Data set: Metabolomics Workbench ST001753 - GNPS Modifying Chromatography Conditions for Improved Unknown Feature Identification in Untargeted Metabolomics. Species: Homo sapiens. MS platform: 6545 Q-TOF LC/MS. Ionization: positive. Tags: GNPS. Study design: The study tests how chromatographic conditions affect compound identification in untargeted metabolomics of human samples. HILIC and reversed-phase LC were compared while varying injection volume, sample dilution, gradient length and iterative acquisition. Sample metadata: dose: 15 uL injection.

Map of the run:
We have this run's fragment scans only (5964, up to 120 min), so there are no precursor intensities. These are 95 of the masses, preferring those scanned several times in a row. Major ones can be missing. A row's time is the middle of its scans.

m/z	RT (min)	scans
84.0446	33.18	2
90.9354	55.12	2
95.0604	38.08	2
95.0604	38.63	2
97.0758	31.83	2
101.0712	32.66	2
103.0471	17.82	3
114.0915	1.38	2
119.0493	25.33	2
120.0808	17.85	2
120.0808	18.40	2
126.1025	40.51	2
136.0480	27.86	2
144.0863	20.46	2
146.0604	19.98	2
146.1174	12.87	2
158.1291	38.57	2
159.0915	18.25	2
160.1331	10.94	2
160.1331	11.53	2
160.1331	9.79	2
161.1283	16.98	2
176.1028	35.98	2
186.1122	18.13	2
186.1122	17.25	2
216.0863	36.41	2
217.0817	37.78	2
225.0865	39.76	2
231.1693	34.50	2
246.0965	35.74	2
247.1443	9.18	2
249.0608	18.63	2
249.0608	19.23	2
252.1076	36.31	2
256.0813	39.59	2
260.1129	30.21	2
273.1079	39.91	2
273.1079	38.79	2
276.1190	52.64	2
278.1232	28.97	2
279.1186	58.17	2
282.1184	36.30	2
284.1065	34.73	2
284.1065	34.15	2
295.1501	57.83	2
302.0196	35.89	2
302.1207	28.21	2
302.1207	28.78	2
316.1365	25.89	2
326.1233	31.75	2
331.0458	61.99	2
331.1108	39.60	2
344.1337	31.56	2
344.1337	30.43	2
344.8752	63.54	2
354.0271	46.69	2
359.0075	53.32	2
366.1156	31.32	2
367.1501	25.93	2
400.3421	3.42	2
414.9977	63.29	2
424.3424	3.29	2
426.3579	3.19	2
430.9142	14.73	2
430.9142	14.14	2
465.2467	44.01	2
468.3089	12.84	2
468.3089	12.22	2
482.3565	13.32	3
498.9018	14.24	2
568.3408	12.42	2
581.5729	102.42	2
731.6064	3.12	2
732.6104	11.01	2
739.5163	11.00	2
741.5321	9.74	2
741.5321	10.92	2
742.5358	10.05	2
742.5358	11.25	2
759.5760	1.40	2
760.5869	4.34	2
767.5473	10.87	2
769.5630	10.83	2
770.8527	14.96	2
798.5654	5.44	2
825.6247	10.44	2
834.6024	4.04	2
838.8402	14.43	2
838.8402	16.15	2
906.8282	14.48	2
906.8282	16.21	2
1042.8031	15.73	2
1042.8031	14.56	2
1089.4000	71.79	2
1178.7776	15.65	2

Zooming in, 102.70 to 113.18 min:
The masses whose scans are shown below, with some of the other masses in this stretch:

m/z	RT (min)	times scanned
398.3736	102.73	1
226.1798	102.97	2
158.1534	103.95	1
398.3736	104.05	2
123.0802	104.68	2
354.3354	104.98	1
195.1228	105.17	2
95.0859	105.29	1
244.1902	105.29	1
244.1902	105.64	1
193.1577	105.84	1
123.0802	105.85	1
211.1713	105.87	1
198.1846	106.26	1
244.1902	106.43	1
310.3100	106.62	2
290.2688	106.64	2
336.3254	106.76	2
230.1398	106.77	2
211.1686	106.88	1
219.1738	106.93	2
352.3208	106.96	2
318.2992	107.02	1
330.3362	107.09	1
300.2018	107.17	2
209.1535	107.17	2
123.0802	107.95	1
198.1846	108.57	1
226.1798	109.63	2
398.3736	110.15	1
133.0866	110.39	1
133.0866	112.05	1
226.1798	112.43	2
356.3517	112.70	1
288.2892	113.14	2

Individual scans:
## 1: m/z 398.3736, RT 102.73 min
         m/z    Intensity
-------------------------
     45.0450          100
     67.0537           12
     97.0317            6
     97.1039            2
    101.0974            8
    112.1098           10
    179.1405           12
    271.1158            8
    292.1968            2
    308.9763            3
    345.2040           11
By mass alone: 67.0537 C5H7+. Ranked ion formulas (unconfirmed): C23H48N3O2+, score 0.25.

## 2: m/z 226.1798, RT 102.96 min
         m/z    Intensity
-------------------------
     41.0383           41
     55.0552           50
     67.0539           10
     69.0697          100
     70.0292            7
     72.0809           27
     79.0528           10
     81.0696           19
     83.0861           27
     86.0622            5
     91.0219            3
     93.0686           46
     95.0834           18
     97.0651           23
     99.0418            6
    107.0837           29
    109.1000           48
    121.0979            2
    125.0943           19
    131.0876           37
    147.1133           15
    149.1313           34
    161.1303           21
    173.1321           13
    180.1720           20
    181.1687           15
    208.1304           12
The ion is C13H24NO2+.

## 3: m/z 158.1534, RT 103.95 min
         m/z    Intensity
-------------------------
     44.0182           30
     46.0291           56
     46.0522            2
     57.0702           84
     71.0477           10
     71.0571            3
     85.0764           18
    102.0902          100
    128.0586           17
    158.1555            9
Ion C9H20NO+, likely [M+H]+ of C9H19NO; structure open. A better scan would help confirm this.
Fragment ions:
  46.0291: CH4NO+ (C8H16 lost)
  57.0702: C4H9+ (C5H11NO lost)
  102.0902: C5H12NO+ (C4H8 lost)
  158.1555: C9H20NO+ precursor

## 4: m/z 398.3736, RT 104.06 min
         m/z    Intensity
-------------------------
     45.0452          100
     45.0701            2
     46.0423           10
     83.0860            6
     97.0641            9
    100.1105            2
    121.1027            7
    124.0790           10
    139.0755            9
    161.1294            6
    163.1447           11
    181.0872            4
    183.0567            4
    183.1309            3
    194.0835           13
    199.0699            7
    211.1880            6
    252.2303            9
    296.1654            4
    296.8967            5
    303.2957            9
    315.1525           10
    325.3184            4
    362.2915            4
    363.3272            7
By mass alone: 83.0860 C6H11+. Ranked ion formulas (unconfirmed): C23H48N3O2+, score 0.18.

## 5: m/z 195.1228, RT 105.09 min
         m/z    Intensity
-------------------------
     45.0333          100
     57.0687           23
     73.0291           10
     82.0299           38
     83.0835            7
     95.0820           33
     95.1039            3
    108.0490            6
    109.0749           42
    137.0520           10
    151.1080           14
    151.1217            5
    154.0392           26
Best ion formula, uncertain: C8H19O5+. Some main peaks are unassigned, so the spectrum may be mixed.

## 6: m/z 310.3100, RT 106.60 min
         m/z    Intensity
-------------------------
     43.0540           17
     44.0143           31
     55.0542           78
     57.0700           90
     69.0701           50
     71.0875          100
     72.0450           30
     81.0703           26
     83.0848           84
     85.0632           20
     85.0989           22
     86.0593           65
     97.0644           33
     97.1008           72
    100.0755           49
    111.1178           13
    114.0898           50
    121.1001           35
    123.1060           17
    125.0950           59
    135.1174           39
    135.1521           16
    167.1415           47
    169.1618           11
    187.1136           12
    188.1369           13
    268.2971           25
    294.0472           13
The ion is C20H40NO+.
Fragment ions:
  43.0540: C3H7+
  55.0542: C4H7+
  57.0700: C4H9+
  69.0701: C5H9+
  72.0450: C3H6NO+
  81.0703: C6H9+
  83.0848: C6H11+
  86.0593: C4H8NO+
  97.0644: C6H9O+
  97.1008: C7H13+
  100.0755: C5H10NO+
  121.1001: C9H13+
  125.0950: C8H13O+ (C12H27N lost)
  135.1174: C10H15+

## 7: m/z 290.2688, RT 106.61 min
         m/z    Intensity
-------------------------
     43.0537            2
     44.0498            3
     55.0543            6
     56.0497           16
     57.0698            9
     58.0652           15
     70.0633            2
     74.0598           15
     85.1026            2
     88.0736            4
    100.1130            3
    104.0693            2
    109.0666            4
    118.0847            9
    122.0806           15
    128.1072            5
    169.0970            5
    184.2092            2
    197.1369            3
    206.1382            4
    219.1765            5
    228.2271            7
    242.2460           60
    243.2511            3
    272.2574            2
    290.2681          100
The ion is C16H36NO3+. Likely class: Organonitrogen compounds. A better scan would help confirm this.
Fragment ions:
  44.0498: C2H6N+
  55.0543: C4H7+
  56.0497: C3H6N+
  57.0698: C4H9+
  58.0652: C3H8N+
  74.0598: C3H8NO+
  122.0806: C4H12NO3+ (C12H24 lost)
  128.1072: C7H14NO+
  290.2681: C16H36NO3+ precursor

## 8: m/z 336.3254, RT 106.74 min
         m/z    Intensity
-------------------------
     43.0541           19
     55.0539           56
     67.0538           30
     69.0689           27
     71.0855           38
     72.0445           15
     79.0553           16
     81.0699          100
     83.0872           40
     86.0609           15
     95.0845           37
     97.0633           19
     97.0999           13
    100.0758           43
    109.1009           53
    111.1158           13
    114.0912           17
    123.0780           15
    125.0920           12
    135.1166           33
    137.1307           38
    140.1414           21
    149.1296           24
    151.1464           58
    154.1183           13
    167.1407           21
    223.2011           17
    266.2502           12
Best ion formula, uncertain: C22H42NO+.
Fragment ions:
  43.0541: C3H7+
  55.0539: C4H7+
  67.0538: C5H7+
  69.0689: C5H9+
  71.0855: C5H11+
  72.0445: C3H6NO+
  81.0699: C6H9+
  86.0609: C4H8NO+
  95.0845: C7H11+
  100.0758: C5H10NO+
  109.1009: C8H13+
  111.1158: C8H15+
  114.0912: C6H12NO+
  135.1166: C10H15+

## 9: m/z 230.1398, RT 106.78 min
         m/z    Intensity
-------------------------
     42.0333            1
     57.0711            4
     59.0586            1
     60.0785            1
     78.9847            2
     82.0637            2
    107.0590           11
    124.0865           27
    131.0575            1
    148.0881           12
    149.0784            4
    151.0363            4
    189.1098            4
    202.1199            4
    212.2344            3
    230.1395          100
The ion is C12H16N5+. A better scan would help confirm this.

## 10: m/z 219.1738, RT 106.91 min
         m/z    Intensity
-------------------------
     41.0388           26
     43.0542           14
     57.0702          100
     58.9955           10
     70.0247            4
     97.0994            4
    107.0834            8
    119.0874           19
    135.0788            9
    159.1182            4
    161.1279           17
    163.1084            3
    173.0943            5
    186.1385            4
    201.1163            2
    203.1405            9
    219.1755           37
The ion is C15H23O+. A better scan would help confirm this.
Fragment ions:
  41.0388: C3H5+ (C12H18O lost)
  43.0542: C3H7+ (C12H16O lost)
  57.0702: C4H9+ (C11H14O lost)
  219.1755: C15H23O+ precursor
Candidates for C15H22O [M+H]+, with the chance of each:
  C=C1C=C(C(C)(C)C)C(=O)C(C(C)(C)C)=C1, p=16%
  3,5-Di-tert-butylbenzaldehyde, CC(C)(C)c1cc(C=O)cc(C(C)(C)C)c1, p=4%
  something else, p=80%

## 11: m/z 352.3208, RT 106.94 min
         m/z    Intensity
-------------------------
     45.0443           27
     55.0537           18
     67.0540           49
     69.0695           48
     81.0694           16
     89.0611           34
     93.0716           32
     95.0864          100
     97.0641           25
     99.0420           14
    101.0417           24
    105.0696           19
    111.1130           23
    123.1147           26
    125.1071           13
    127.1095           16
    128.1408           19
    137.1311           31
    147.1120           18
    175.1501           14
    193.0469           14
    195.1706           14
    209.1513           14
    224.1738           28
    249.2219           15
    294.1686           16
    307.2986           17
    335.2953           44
The ion is C22H42NO2+.

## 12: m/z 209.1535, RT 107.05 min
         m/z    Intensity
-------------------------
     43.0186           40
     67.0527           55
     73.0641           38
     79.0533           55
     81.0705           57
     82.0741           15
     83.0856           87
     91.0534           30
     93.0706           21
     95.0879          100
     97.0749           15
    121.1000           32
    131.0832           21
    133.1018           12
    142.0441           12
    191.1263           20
The ion is C13H21O2+.
Fragment ions:
  43.0186: C2H3O+ (C11H18O lost)
  73.0641: C4H9O+ (C9H12O lost)
  79.0533: C6H7+ (C7H14O2 lost)
  81.0705: C6H9+ (C7H12O2 lost)
  83.0856: C6H11+ (C7H10O2 lost)
  91.0534: C7H7+ (C6H14O2 lost)
  93.0706: C7H9+ (C6H12O2 lost)
  133.1018: C10H13+ (C3H8O2 lost)
Candidates for C13H20O2 [M+H]+, with the chance of each:
  Isobornyl acrylate, C=CC(=O)OC1CC2CCC1(C)C2(C)C, p=13%
  1-(3,3-dimethyl-2-bicyclo[2.2.1]hept-5-enyl)ethyl acetate, CC(=O)OC(C)C1C2C=CC(C2)C1(C)C, p=7%
  something else, p=80%

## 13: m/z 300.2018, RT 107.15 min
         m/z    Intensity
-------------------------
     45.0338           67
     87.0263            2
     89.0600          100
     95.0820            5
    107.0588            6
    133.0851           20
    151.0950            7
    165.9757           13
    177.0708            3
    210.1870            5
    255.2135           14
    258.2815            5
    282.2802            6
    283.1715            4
Likely Hexaethylene glycol, OCCOCCOCCOCCOCCOCCO (C12H26O7, [M+NH4]+).
Fragment ions:
  45.0338: C2H5O+
  89.0600: C4H9O2+
  133.0851: C6H13O3+
Candidates for C12H26O7 [M+NH4]+, with the chance of each:
  Hexaethylene glycol, OCCOCCOCCOCCOCCOCCO, p=88%
  something else, p=12%

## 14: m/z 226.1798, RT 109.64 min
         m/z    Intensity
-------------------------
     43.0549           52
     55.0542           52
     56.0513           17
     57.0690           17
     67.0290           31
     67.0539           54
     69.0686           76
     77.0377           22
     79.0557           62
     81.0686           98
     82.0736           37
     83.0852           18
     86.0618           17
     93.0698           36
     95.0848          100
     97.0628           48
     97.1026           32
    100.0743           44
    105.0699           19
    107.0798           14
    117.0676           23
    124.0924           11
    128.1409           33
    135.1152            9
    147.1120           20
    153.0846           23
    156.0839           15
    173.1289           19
The ion is C13H24NO2+.

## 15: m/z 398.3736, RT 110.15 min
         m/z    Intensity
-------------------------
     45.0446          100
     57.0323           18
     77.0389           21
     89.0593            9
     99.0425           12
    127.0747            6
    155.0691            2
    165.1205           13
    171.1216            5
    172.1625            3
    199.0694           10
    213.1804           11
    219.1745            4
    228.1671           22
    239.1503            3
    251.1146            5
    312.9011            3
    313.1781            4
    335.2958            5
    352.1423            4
By mass alone: 89.0593 C4H9O2+, 77.0389 C6H5+. Ranked ion formulas (unconfirmed): C23H48N3O2+, score 0.19.

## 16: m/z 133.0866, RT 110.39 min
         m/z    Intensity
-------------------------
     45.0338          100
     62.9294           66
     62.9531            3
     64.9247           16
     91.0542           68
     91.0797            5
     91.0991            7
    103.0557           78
Best ion formula, uncertain: C6H13O3+. May be an in-source fragment. Some main peaks are unassigned, so the spectrum may be mixed.

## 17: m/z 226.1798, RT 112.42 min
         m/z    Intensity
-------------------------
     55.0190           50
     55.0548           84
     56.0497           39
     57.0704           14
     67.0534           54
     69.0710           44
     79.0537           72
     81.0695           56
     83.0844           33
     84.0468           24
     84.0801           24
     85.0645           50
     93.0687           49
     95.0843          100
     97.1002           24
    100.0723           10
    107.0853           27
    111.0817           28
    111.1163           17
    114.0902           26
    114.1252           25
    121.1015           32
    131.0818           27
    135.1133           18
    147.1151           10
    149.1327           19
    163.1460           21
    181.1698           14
The ion is C13H24NO2+.
Fragment ions:
  55.0548: C4H7+ (C9H17NO2 lost)
  56.0497: C3H6N+ (C10H18O2 lost)
  57.0704: C4H9+ (C9H15NO2 lost)
  67.0534: C5H7+ (C8H17NO2 lost)
  79.0537: C6H7+ (C7H17NO2 lost)
  81.0695: C6H9+ (C7H15NO2 lost)
  84.0801: C5H10N+ (C8H14O2 lost)
  85.0645: C5H9O+ (C8H15NO lost)
  97.1002: C7H13+ (C6H11NO2 lost)
  107.0853: C8H11+ (C5H13NO2 lost)
  111.1163: C8H15+ (C5H9NO2 lost)
  121.1015: C9H13+ (C4H11NO2 lost)
  149.1327: C11H17+ (C2H7NO2 lost)

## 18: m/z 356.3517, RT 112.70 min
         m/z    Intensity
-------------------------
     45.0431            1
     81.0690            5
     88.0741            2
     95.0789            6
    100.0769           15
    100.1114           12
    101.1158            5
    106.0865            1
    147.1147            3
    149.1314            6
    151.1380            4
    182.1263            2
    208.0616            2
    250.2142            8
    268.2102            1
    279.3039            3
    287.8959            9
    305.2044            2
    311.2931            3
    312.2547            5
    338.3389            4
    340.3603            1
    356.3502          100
Best ion formula, uncertain: C22H46NO2+.

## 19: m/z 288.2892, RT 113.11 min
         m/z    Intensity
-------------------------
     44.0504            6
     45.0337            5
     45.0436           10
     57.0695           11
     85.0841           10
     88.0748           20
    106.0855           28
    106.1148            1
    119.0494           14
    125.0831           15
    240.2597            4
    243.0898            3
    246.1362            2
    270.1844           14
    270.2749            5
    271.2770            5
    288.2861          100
Ranked ion formulas (unconfirmed): C17H38NO2+, score 0.84. If right, neutral C17H37NO2, [M+H]+. Under C17H38NO2+: fragment formulas: 106.0855 C4H12NO2+, 88.0748 C4H10NO+, 57.0695 C4H9+, 45.0337 C2H5O+.

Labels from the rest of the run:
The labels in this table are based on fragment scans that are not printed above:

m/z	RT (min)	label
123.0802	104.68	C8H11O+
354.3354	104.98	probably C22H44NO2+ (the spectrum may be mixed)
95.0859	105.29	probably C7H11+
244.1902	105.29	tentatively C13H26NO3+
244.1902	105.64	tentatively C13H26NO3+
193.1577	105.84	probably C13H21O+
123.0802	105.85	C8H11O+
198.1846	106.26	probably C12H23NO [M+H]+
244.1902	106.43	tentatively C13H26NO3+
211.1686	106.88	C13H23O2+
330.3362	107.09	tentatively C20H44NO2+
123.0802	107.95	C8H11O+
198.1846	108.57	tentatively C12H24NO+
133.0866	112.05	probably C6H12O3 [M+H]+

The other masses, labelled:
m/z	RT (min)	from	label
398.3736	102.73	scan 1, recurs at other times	no label (perhaps background, or a peak's tail)
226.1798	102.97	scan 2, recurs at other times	probably C13H24NO2+ (perhaps background, or a peak's tail)
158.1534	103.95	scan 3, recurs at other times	probably C9H19NO [M+H]+ (perhaps background, or a peak's tail)
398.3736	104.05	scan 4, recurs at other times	no label (perhaps background, or a peak's tail)
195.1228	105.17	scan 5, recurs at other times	tentatively C8H19O5+ (the spectrum may be mixed) (perhaps background, or a peak's tail)
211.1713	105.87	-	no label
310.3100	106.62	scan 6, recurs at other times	C20H40NO+ (perhaps background, or a peak's tail)
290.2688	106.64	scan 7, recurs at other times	probably C16H36NO3+ (perhaps background, or a peak's tail)
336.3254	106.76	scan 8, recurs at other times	tentatively C22H42NO+ (perhaps background, or a peak's tail)
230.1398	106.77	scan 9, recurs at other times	probably C12H16N5+ (perhaps background, or a peak's tail)
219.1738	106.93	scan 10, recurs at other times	probably C15H23O+ (perhaps background, or a peak's tail)
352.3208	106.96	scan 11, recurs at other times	probably C22H42NO2+ (perhaps background, or a peak's tail)
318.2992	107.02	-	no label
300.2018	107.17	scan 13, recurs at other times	likely Hexaethylene glycol, C12H26O7 [M+NH4]+, usually a lab contaminant (perhaps background, or a peak's tail)
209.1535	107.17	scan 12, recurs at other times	C13H21O2+ (perhaps background, or a peak's tail)
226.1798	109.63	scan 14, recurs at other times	probably C13H24NO2+ (perhaps background, or a peak's tail)
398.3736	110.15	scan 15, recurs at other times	no label (perhaps background, or a peak's tail)
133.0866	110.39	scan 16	tentatively C6H13O3+ (the spectrum may be mixed)
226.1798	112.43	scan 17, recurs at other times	C13H24NO2+ (perhaps background, or a peak's tail)
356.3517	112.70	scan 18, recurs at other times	tentatively C22H46NO2+ (perhaps background, or a peak's tail)
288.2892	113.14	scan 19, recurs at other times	no label (perhaps background, or a peak's tail)